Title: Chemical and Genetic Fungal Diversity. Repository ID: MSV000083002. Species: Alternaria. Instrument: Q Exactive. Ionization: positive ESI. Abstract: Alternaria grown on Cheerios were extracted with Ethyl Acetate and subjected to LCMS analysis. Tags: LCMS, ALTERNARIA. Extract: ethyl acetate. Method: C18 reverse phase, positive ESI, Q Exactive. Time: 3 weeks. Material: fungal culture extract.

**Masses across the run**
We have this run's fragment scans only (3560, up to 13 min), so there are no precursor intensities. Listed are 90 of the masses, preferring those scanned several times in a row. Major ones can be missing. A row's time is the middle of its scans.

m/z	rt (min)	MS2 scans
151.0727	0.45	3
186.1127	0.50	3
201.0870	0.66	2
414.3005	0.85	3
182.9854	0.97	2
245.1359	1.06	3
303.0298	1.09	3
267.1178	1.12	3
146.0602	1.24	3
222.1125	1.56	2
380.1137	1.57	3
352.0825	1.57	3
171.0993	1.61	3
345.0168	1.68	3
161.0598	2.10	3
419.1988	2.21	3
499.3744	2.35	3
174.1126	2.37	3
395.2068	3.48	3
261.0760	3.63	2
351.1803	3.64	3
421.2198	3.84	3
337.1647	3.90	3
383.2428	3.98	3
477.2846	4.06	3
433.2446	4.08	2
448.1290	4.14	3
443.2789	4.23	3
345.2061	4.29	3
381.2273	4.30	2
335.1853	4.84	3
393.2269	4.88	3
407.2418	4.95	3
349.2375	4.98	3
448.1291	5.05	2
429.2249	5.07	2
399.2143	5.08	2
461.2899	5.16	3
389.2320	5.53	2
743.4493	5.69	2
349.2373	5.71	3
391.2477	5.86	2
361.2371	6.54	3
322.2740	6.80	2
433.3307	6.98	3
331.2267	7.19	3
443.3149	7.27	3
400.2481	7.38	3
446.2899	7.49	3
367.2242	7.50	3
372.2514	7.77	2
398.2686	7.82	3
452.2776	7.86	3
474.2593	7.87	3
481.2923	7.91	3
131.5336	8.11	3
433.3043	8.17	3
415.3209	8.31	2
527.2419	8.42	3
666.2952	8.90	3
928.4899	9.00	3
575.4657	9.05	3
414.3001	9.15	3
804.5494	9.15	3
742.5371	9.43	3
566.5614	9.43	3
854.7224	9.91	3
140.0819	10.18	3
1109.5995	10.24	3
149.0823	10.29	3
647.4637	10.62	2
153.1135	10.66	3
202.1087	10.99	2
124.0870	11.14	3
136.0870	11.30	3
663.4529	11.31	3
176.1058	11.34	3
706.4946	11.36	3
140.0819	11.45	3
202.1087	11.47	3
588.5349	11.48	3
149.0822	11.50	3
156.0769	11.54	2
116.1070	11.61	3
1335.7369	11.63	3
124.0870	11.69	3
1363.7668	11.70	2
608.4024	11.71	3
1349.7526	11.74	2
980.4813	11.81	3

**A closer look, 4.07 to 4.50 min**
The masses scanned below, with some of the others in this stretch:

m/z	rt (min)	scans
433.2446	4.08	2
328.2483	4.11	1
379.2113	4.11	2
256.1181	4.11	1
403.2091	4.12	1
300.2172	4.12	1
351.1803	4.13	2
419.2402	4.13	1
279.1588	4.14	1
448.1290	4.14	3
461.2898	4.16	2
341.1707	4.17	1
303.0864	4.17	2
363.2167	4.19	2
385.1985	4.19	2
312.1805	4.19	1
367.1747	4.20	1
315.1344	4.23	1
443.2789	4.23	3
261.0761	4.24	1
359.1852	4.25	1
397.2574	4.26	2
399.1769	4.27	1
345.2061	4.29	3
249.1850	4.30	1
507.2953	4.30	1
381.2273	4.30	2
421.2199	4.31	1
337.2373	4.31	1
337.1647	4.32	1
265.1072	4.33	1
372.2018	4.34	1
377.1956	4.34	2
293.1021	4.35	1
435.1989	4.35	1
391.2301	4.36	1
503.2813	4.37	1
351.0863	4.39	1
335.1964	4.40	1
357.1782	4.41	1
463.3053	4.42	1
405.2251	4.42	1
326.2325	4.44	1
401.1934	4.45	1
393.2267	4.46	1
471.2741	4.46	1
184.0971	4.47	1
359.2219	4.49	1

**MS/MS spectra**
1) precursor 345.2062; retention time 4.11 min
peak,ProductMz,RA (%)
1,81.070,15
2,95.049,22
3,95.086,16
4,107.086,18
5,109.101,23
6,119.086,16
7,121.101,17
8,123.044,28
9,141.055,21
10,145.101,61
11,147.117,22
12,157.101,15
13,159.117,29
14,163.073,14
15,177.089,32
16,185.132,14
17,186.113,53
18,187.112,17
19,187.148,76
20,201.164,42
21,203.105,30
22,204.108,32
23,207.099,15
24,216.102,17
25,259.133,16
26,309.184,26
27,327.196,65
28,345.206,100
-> The ion is C21H29O4+.
Peaks:
- 81.070 = C6H9+
- 95.049 = C6H7O+
- 95.086 = C7H11+
- 107.086 = C8H11+
- 109.101 = C8H13+
- 119.086 = C9H11+
- 123.044 = C7H7O2+
- 141.055 = C7H9O3+
- 145.101 = C11H13+
- 147.117 = C11H15+ (C10H14O4 lost)
- 157.101 = C12H13+ (C9H16O4 lost)
- 159.117 = C12H15+ (C9H14O4 lost)
- 185.132 = C14H17+ (C7H12O4 lost)
- 187.112 = C13H15O+ (C8H14O3 lost)
- 187.148 = C14H19+ (C7H10O4 lost)
- 201.164 = C15H21+ (C6H8O4 lost)
- 259.133 = C16H19O3+ (C5H10O lost)
- 309.184 = C21H25O2+ (2 H2O lost)
- 327.196 = C21H27O3+ (H2O lost)
- 345.206 = C21H29O4+ precursor

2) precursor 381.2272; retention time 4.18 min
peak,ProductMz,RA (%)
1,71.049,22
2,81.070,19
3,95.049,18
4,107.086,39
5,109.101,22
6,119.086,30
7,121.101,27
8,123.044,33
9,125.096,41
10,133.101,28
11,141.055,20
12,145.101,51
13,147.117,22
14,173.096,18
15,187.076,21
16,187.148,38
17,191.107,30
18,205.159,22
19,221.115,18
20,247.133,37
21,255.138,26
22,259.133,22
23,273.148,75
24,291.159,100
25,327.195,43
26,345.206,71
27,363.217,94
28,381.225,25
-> The ion is C21H33O6+.
Peaks:
- 71.049 = C4H7O+
- 81.070 = C6H9+
- 95.049 = C6H7O+
- 107.086 = C8H11+
- 109.101 = C8H13+
- 119.086 = C9H11+
- 123.044 = C7H7O2+
- 125.096 = C8H13O+
- 133.101 = C10H13+
- 141.055 = C7H9O3+
- 145.101 = C11H13+
- 147.117 = C11H15+
- 173.096 = C12H13O+
- 187.076 = C12H11O2+
- 187.148 = C14H19+ (C7H14O6 lost)
- 191.107 = C12H15O2+ (C9H18O4 lost)
- 205.159 = C14H21O+ (C7H12O5 lost)
- 247.133 = C15H19O3+ (C6H14O3 lost)
- 291.159 = C17H23O4+ (C4H10O2 lost)
- 327.195 = C21H27O3+ (3 H2O lost)
- 345.206 = C21H29O4+ (2 H2O lost)
- 363.217 = C21H31O5+ (H2O lost)
- 381.225 = C21H33O6+ precursor

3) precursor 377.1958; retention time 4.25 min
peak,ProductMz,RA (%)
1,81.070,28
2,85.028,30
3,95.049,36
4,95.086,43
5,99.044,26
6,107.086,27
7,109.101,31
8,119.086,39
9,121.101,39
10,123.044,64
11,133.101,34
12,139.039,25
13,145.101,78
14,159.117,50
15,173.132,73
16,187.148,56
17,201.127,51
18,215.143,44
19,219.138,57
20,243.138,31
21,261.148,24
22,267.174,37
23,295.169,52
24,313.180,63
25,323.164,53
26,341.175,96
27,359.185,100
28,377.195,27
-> The ion is C21H29O6+.
Peaks:
- 81.070 = C6H9+
- 85.028 = C4H5O2+
- 95.049 = C6H7O+
- 95.086 = C7H11+
- 99.044 = C5H7O2+
- 107.086 = C8H11+
- 109.101 = C8H13+
- 119.086 = C9H11+
- 123.044 = C7H7O2+
- 133.101 = C10H13+
- 139.039 = C7H7O3+
- 145.101 = C11H13+
- 159.117 = C12H15+
- 173.132 = C13H17+
- 187.148 = C14H19+ (C7H10O6 lost)
- 201.127 = C14H17O+ (C7H12O5 lost)
- 215.143 = C15H19O+ (C6H10O5 lost)
- 219.138 = C14H19O2+ (C7H10O4 lost)
- 243.138 = C16H19O2+ (C5H10O4 lost)
- 261.148 = C16H21O3+ (C5H8O3 lost)
- 267.174 = C19H23O+ (C2H6O5 lost)
- 295.169 = C20H23O2+
- 313.180 = C20H25O3+ (CH2O2 + H2O lost)
- 323.164 = C21H23O3+ (3 H2O lost)
- 341.175 = C21H25O4+ (2 H2O lost)
- 359.185 = C21H27O5+ (H2O lost)
- 377.195 = C21H29O6+ precursor

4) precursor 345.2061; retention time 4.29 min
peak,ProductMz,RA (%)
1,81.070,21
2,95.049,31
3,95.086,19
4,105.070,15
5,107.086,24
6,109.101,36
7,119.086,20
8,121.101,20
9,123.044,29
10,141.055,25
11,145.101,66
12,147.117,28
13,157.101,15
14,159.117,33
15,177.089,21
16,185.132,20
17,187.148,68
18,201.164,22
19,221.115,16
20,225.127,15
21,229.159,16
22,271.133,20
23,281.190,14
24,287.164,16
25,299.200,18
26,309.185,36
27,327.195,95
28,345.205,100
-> The ion is C21H29O4+.
Peaks:
- 81.070 = C6H9+
- 95.049 = C6H7O+
- 95.086 = C7H11+
- 105.070 = C8H9+
- 107.086 = C8H11+
- 109.101 = C8H13+
- 119.086 = C9H11+
- 123.044 = C7H7O2+
- 141.055 = C7H9O3+
- 145.101 = C11H13+
- 147.117 = C11H15+ (C10H14O4 lost)
- 157.101 = C12H13+ (C9H16O4 lost)
- 159.117 = C12H15+ (C9H14O4 lost)
- 185.132 = C14H17+ (C7H12O4 lost)
- 187.148 = C14H19+ (C7H10O4 lost)
- 201.164 = C15H21+ (C6H8O4 lost)
- 225.127 = C16H17O+ (C5H12O3 lost)
- 229.159 = C16H21O+ (C5H8O3 lost)
- 271.133 = C17H19O3+ (C4H10O lost)
- 281.190 = C20H25O+ (CH2O2 + H2O lost)
- 287.164 = C18H23O3+ (C3H6O lost)
- 309.185 = C21H25O2+ (2 H2O lost)
- 327.195 = C21H27O3+ (H2O lost)
- 345.205 = C21H29O4+ precursor

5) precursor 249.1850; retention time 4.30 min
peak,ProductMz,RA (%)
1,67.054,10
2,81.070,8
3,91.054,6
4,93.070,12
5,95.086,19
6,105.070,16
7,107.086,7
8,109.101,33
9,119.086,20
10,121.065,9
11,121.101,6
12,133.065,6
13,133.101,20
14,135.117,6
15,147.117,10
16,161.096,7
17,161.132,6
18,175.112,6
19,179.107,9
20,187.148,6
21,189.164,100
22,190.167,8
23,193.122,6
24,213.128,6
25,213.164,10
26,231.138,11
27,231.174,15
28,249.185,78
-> The ion is C16H25O2+.
Peaks:
- 67.054 = C5H7+ (C11H18O2 lost)
- 81.070 = C6H9+ (C10H16O2 lost)
- 91.054 = C7H7+ (C9H18O2 lost)
- 93.070 = C7H9+ (C9H16O2 lost)
- 95.086 = C7H11+ (C9H14O2 lost)
- 105.070 = C8H9+ (C8H16O2 lost)
- 107.086 = C8H11+ (C8H14O2 lost)
- 109.101 = C8H13+ (C8H12O2 lost)
- 119.086 = C9H11+ (C7H14O2 lost)
- 121.065 = C8H9O+ (C8H16O lost)
- 133.065 = C9H9O+ (C7H16O lost)
- 133.101 = C10H13+ (C6H12O2 lost)
- 135.117 = C10H15+ (C6H10O2 lost)
- 147.117 = C11H15+ (C5H10O2 lost)
- 161.096 = C11H13O+ (C5H12O lost)
- 161.132 = C12H17+ (C4H8O2 lost)
- 175.112 = C12H15O+ (C4H10O lost)
- 179.107 = C11H15O2+ (C5H10 lost)
- 187.148 = C14H19+ (C2H6O2 lost)
- 189.164 = C14H21+ (C2H4O2 lost)
- 193.122 = C12H17O2+ (C4H8 lost)
- 213.164 = C16H21+ (2 H2O lost)
- 231.174 = C16H23O+ (H2O lost)
- 249.185 = C16H25O2+ precursor

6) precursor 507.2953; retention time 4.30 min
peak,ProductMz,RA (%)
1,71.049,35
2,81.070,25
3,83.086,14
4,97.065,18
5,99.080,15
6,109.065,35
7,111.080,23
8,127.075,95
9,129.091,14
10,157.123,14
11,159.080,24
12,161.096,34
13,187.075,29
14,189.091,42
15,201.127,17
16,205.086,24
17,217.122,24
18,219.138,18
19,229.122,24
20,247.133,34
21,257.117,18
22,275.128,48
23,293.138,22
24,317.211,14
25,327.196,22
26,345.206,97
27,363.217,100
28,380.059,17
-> Best ion formula, uncertain: C28H43O8+.
Peaks:
- 71.049 = C4H7O+
- 81.070 = C6H9+
- 83.086 = C6H11+
- 97.065 = C6H9O+
- 99.080 = C6H11O+
- 109.065 = C7H9O+
- 111.080 = C7H11O+
- 127.075 = C7H11O2+
- 129.091 = C7H13O2+
- 157.123 = C9H17O2+
- 159.080 = C11H11O+
- 161.096 = C11H13O+
- 187.075 = C12H11O2+
- 189.091 = C12H13O2+
- 201.127 = C14H17O+
- 205.086 = C12H13O3+
- 217.122 = C14H17O2+
- 219.138 = C14H19O2+
- 229.122 = C15H17O2+
- 247.133 = C15H19O3+
- 257.117 = C16H17O3+
- 275.128 = C16H19O4+
- 293.138 = C16H21O5+
- 317.211 = C20H29O3+ (C8H14O5 lost)
- 327.196 = C21H27O3+ (C7H16O5 lost)
- 345.206 = C21H29O4+ (C7H14O4 lost)
- 363.217 = C21H31O5+ (C7H12O3 lost)

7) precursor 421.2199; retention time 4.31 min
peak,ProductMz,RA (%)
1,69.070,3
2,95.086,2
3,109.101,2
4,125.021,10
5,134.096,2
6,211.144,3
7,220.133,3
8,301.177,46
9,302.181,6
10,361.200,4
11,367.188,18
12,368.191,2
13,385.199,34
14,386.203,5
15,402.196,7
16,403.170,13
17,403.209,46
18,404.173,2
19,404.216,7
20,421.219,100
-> Ion C21H34NaO7+, likely [M+Na]+ of C21H34O7; structure open.
Peaks:
- 69.070 = C5H9+
- 95.086 = C7H11+
- 109.101 = C8H13+
- 125.021 = C4H6NaO3+
- 301.177 = C17H26NaO3+ (C4H8O4 lost)
- 361.200 = C21H29O5+
- 403.209 = C21H32NaO6+ (H2O lost)
- 404.216 = C21H33NaO6+•
- 421.219 = C21H34NaO7+ precursor

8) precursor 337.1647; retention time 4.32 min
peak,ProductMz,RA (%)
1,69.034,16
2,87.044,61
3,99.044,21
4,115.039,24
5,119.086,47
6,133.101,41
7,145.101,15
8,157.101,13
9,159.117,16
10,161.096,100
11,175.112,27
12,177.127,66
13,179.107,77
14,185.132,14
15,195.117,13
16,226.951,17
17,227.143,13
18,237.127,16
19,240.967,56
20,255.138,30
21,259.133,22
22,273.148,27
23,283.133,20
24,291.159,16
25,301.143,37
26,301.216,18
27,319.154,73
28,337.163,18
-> The ion is C18H25O6+.
Peaks:
- 69.034 = C4H5O+
- 87.044 = C4H7O2+
- 99.044 = C5H7O2+
- 115.039 = C5H7O3+
- 119.086 = C9H11+
- 133.101 = C10H13+
- 145.101 = C11H13+ (C7H12O6 lost)
- 157.101 = C12H13+ (C6H12O6 lost)
- 159.117 = C12H15+ (C6H10O6 lost)
- 161.096 = C11H13O+ (C7H12O5 lost)
- 175.112 = C12H15O+ (C6H10O5 lost)
- 177.127 = C12H17O+ (C6H8O5 lost)
- 179.107 = C11H15O2+ (C7H10O4 lost)
- 185.132 = C14H17+ (C4H8O6 lost)
- 195.117 = C15H15+
- 227.143 = C16H19O+ (C2H6O5 lost)
- 237.127 = C17H17O+
- 255.138 = C17H19O2+
- 259.133 = C16H19O3+ (C2H6O3 lost)
- 273.148 = C17H21O3+ (CH2O2 + H2O lost)
- 283.133 = C18H19O3+ (3 H2O lost)
- 291.159 = C17H23O4+ (CH2O2 lost)
- 301.143 = C18H21O4+ (2 H2O lost)
- 319.154 = C18H23O5+ (H2O lost)
- 337.163 = C18H25O6+ precursor

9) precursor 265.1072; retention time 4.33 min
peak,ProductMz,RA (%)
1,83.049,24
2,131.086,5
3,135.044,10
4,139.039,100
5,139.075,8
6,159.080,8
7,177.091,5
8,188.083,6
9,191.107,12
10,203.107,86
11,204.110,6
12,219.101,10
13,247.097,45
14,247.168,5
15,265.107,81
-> The ion is C14H17O5+.
Peaks:
- 83.049 = C5H7O+ (C9H10O4 lost)
- 131.086 = C10H11+ (C4H6O5 lost)
- 135.044 = C8H7O2+ (C6H10O3 lost)
- 139.039 = C7H7O3+ (C7H10O2 lost)
- 139.075 = C8H11O2+ (C6H6O3 lost)
- 159.080 = C11H11O+ (C3H6O4 lost)
- 177.091 = C11H13O2+ (C3H4O3 lost)
- 191.107 = C12H15O2+ (C2H2O3 lost)
- 203.107 = C13H15O2+ (CH2O3 lost)
- 219.101 = C13H15O3+ (CH2O2 lost)
- 247.097 = C14H15O4+ (H2O lost)
- 265.107 = C14H17O5+ precursor

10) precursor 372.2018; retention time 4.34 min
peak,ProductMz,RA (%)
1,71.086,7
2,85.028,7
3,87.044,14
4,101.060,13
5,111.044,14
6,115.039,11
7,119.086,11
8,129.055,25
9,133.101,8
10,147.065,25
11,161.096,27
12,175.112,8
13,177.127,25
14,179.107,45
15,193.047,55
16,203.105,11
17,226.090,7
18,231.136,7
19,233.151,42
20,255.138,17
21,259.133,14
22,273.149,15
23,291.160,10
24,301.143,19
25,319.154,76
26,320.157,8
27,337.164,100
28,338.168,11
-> Ion C18H30NO7+, likely [M+NH4]+ of C18H26O7; structure open.
Peaks:
- 71.086 = C5H11+
- 85.028 = C4H5O2+
- 87.044 = C4H7O2+
- 101.060 = C5H9O2+
- 111.044 = C6H7O2+
- 115.039 = C5H7O3+
- 119.086 = C9H11+
- 129.055 = C6H9O3+
- 133.101 = C10H13+
- 147.065 = C6H11O4+
- 161.096 = C11H13O+
- 175.112 = C12H15O+ (C6H15NO6 lost)
- 177.127 = C12H17O+ (C6H13NO6 lost)
- 179.107 = C11H15O2+ (C7H15NO5 lost)
- 255.138 = C17H19O2+
- 259.133 = C16H19O3+
- 273.149 = C17H21O3+
- 291.160 = C17H23O4+
- 301.143 = C18H21O4+
- 319.154 = C18H23O5+ (2 H2O + NH3 lost)
- 337.164 = C18H25O6+ (H2O + NH3 lost)

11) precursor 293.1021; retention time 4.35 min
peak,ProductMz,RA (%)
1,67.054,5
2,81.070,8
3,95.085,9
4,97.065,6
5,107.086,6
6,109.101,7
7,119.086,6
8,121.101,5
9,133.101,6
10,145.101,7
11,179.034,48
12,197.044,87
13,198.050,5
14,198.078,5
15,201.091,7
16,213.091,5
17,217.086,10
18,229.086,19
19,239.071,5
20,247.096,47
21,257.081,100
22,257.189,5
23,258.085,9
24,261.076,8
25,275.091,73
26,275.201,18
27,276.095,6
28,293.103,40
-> Ion C15H17O6+, likely [M+H]+ of C15H16O6; structure open.
Peaks:
- 67.054 = C5H7+
- 81.070 = C6H9+
- 95.085 = C7H11+ (C8H6O6 lost)
- 97.065 = C6H9O+ (C9H8O5 lost)
- 107.086 = C8H11+ (C7H6O6 lost)
- 109.101 = C8H13+ (C7H4O6 lost)
- 119.086 = C9H11+ (C6H6O6 lost)
- 133.101 = C10H13+ (C5H4O6 lost)
- 145.101 = C11H13+ (C4H4O6 lost)
- 179.034 = C9H7O4+ (C6H10O2 lost)
- 197.044 = C9H9O5+ (C6H8O lost)
- 201.091 = C13H13O2+ (C2H4O4 lost)
- 213.091 = C14H13O2+ (CH4O4 lost)
- 217.086 = C13H13O3+ (C2H4O3 lost)
- 229.086 = C14H13O3+ (CH2O2 + H2O lost)
- 239.071 = C15H11O3+ (3 H2O lost)
- 247.096 = C14H15O4+ (CH2O2 lost)
- 257.081 = C15H13O4+ (2 H2O lost)
- 261.076 = C14H13O5+ (CH4O lost)
- 275.091 = C15H15O5+ (H2O lost)
- 293.103 = C15H17O6+ precursor

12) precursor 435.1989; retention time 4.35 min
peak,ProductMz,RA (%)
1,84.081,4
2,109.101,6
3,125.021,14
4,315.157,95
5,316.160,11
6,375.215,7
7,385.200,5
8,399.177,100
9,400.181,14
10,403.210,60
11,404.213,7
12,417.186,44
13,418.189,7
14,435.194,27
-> Ion C21H32NaO8+, likely [M+Na]+ of C21H32O8; structure open.
Peaks:
- 109.101 = C8H13+
- 125.021 = C4H6NaO3+
- 315.157 = C17H24NaO4+ (C4H8O4 lost)
- 435.194 = C21H32NaO8+ precursor

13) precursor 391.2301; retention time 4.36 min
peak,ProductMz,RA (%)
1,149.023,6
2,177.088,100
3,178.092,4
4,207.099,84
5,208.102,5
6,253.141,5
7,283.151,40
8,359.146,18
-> Level 2: Hexa(methoxymethyl)melamine | C15H30N6O6 | [M+H]+ | COCN(COC)c1nc(N(COC)COC)nc(N(COC)COC)n1. Class: Organonitrogen compounds.
Peaks:
- 177.088 = C7H9N6+
- 207.099 = C8H11N6O+

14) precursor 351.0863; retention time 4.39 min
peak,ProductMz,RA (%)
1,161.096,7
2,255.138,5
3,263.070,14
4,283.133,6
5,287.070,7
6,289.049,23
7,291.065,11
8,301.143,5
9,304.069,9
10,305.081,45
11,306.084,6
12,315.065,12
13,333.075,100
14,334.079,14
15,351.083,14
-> The ion is C20H15O6+.
Peaks:
- 263.070 = C17H11O3+ (C3H4O3 lost)
- 287.070 = C19H11O3+ (CH2O2 + H2O lost)
- 291.065 = C18H11O4+ (C2H4O2 lost)
- 305.081 = C19H13O4+ (CH2O2 lost)
- 315.065 = C20H11O4+ (2 H2O lost)
- 333.075 = C20H13O5+ (H2O lost)
- 351.083 = C20H15O6+ precursor

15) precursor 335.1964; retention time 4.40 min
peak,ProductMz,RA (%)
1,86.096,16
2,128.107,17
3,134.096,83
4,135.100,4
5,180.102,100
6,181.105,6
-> Ion C18H27N2O4+, likely [M+H]+ of C18H26N2O4; structure open. Class: Carboxylic acids and derivatives.
Peaks:
- 86.096 = C5H12N+
- 128.107 = C7H14NO+
- 134.096 = C9H12N+
- 180.102 = C10H14NO2+ (C8H13NO2 lost)
Possible structures for C18H26N2O4 [M+H]+ (probability):
- Simplicilliumtide H, CCC(C)C(NC(C)=O)C(=O)N(C)C(Cc1ccccc1)C(=O)O (24%)
- CC(=O)NC(CC(C)C)C(=O)N(C)C(Cc1ccccc1)C(=O)O (in silico) (6%)
- none of these (70%)

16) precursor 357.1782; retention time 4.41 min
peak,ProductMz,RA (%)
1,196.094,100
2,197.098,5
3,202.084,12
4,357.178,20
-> Appears at about the same time as scan 15, and together they fit one molecule, C18H26N2O4, as [M+H]+ there and [M+Na]+ here. The ion is then C18H26N2NaO4+.
Peaks:
- 196.094 = C8H15NNaO3+ (C10H11NO lost)
- 202.084 = C10H13NNaO2+ (C8H13NO2 lost)
- 357.178 = C18H26N2NaO4+ precursor
Possible structures for C18H26N2O4 [M+Na]+ (probability):
- Simplicilliumtide H, CCC(C)C(NC(C)=O)C(=O)N(C)C(Cc1ccccc1)C(=O)O (28%)
- CC(=O)NC(CC(C)C)C(=O)N(C)C(Cc1ccccc1)C(=O)O (in silico) (10%)
- CC(NC(=O)C(C)(C)C)C(=O)N(C)C(Cc1ccccc1)C(=O)O (6%)
- none of these (56%)

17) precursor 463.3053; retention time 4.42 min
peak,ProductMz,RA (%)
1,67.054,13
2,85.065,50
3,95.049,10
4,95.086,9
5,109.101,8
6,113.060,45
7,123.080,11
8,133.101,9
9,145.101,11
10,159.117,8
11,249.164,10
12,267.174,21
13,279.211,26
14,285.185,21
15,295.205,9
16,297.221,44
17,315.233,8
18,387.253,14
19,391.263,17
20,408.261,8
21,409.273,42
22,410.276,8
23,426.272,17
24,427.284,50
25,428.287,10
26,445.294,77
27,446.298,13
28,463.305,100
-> The ion is C27H43O6+. Class: Steroids and steroid derivatives.
Peaks:
- 67.054 = C5H7+
- 85.065 = C5H9O+
- 95.049 = C6H7O+
- 95.086 = C7H11+
- 109.101 = C8H13+
- 113.060 = C6H9O2+
- 123.080 = C8H11O+
- 133.101 = C10H13+
- 145.101 = C11H13+
- 159.117 = C12H15+
- 249.164 = C19H21+
- 285.185 = C19H25O2+ (C8H18O4 lost)
- 297.221 = C21H29O+ (C6H14O5 lost)
- 315.233 = C21H31O2+ (C6H12O4 lost)
- 387.253 = C24H35O4+ (C3H8O2 lost)
- 391.263 = C27H35O2+
- 409.273 = C27H37O3+ (3 H2O lost)
- 427.284 = C27H39O4+ (2 H2O lost)
- 445.294 = C27H41O5+ (H2O lost)
- 463.305 = C27H43O6+ precursor

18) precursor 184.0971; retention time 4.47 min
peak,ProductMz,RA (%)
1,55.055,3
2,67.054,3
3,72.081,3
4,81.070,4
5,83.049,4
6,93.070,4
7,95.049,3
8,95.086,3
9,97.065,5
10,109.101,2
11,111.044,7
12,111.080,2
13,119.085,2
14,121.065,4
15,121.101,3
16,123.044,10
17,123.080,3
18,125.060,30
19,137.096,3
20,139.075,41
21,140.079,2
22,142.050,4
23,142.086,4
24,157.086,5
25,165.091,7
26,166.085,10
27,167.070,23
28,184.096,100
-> The ion is C9H14NO3+.
Peaks:
- 55.055 = C4H7+ (C5H7NO3 lost)
- 67.054 = C5H7+ (C4H7NO3 lost)
- 72.081 = C4H10N+ (C5H4O3 lost)
- 81.070 = C6H9+ (C3H5NO3 lost)
- 83.049 = C5H7O+ (C4H7NO2 lost)
- 93.070 = C7H9+ (C2H5NO3 lost)
- 95.049 = C6H7O+ (C3H7NO2 lost)
- 95.086 = C7H11+ (C2H3NO3 lost)
- 97.065 = C6H9O+ (C3H5NO2 lost)
- 109.101 = C8H13+ (CHNO3 lost)
- 111.044 = C6H7O2+ (C3H7NO lost)
- 111.080 = C7H11O+ (C2H3NO2 lost)
- 121.065 = C8H9O+ (CH5NO2 lost)
- 123.044 = C7H7O2+ (C2H7NO lost)
- 123.080 = C8H11O+ (CH3NO2 lost)
- 125.060 = C7H9O2+ (C2H5NO lost)
- 139.075 = C8H11O2+ (CH3NO lost)
- 142.050 = C6H8NO3+ (C3H6 lost)
- 142.086 = C7H12NO2+ (C2H2O lost)
- 157.086 = C8H13O3+ (HCN lost)
- 166.085 = C9H12NO2+ (H2O lost)
- 167.070 = C9H11O3+ (NH3 lost)
- 184.096 = C9H14NO3+ precursor

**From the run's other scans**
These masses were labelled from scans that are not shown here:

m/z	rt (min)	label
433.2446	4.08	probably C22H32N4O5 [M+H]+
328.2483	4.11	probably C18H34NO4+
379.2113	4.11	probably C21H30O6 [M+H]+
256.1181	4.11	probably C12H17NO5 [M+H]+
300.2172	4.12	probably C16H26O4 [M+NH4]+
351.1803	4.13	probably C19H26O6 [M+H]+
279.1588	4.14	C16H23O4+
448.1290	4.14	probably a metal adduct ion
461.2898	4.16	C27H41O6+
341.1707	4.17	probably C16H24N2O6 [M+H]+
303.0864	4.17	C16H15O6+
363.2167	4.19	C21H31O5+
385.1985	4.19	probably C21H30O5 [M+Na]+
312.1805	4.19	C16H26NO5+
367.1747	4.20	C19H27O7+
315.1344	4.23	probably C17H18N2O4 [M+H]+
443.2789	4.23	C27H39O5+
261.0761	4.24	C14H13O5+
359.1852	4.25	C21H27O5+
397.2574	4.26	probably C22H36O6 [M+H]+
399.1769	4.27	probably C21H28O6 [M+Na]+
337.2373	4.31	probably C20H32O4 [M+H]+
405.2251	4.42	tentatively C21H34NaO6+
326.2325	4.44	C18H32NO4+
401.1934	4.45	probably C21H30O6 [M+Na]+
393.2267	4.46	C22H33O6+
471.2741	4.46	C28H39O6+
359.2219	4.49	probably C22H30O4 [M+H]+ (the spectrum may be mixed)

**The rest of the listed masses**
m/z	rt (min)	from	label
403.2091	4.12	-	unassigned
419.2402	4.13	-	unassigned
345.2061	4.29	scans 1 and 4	C21H29O4+
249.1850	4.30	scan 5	C16H25O2+
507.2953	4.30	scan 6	tentatively C28H43O8+
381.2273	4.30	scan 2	C21H33O6+
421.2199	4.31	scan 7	probably C21H34O7 [M+Na]+
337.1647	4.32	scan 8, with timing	probably [M+H-H2O]+ of the molecule that gives 372.2018 (C18H26O7)
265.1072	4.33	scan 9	C14H17O5+
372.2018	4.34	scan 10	probably C18H26O7 [M+NH4]+
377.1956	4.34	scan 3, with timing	probably [M+H]+ of the molecule that gives 399.1769 (C21H28O6)
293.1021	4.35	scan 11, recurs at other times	probably C15H16O6 [M+H]+ (perhaps background, or a peak's tail)
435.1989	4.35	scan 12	probably C21H32O8 [M+Na]+
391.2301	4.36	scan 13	putatively Hexa(methoxymethyl)melamine, C15H30N6O6 [M+H]+, usually a lab contaminant
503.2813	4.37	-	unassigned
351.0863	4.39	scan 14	C20H15O6+
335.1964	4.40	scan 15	probably C18H26N2O4 [M+H]+
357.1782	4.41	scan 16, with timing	probably [M+Na]+ of the molecule that gives 335.1964 (C18H26N2O4)
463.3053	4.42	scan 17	C27H43O6+
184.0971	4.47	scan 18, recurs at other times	C9H14NO3+ (perhaps background, or a peak's tail)

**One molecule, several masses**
- At 4.27 min, 2 masses probably come from one molecule, C21H28O6: 399.1769 [M+Na]+ and 377.1956 [M+H]+.
- At 4.34 min, 2 masses probably come from one molecule, C18H26O7: 372.2018 [M+NH4]+ and 337.1647 [M+H-H2O]+.
- At 4.40 min, 2 masses probably come from one molecule, C18H26N2O4: 335.1964 [M+H]+ and 357.1782 [M+Na]+.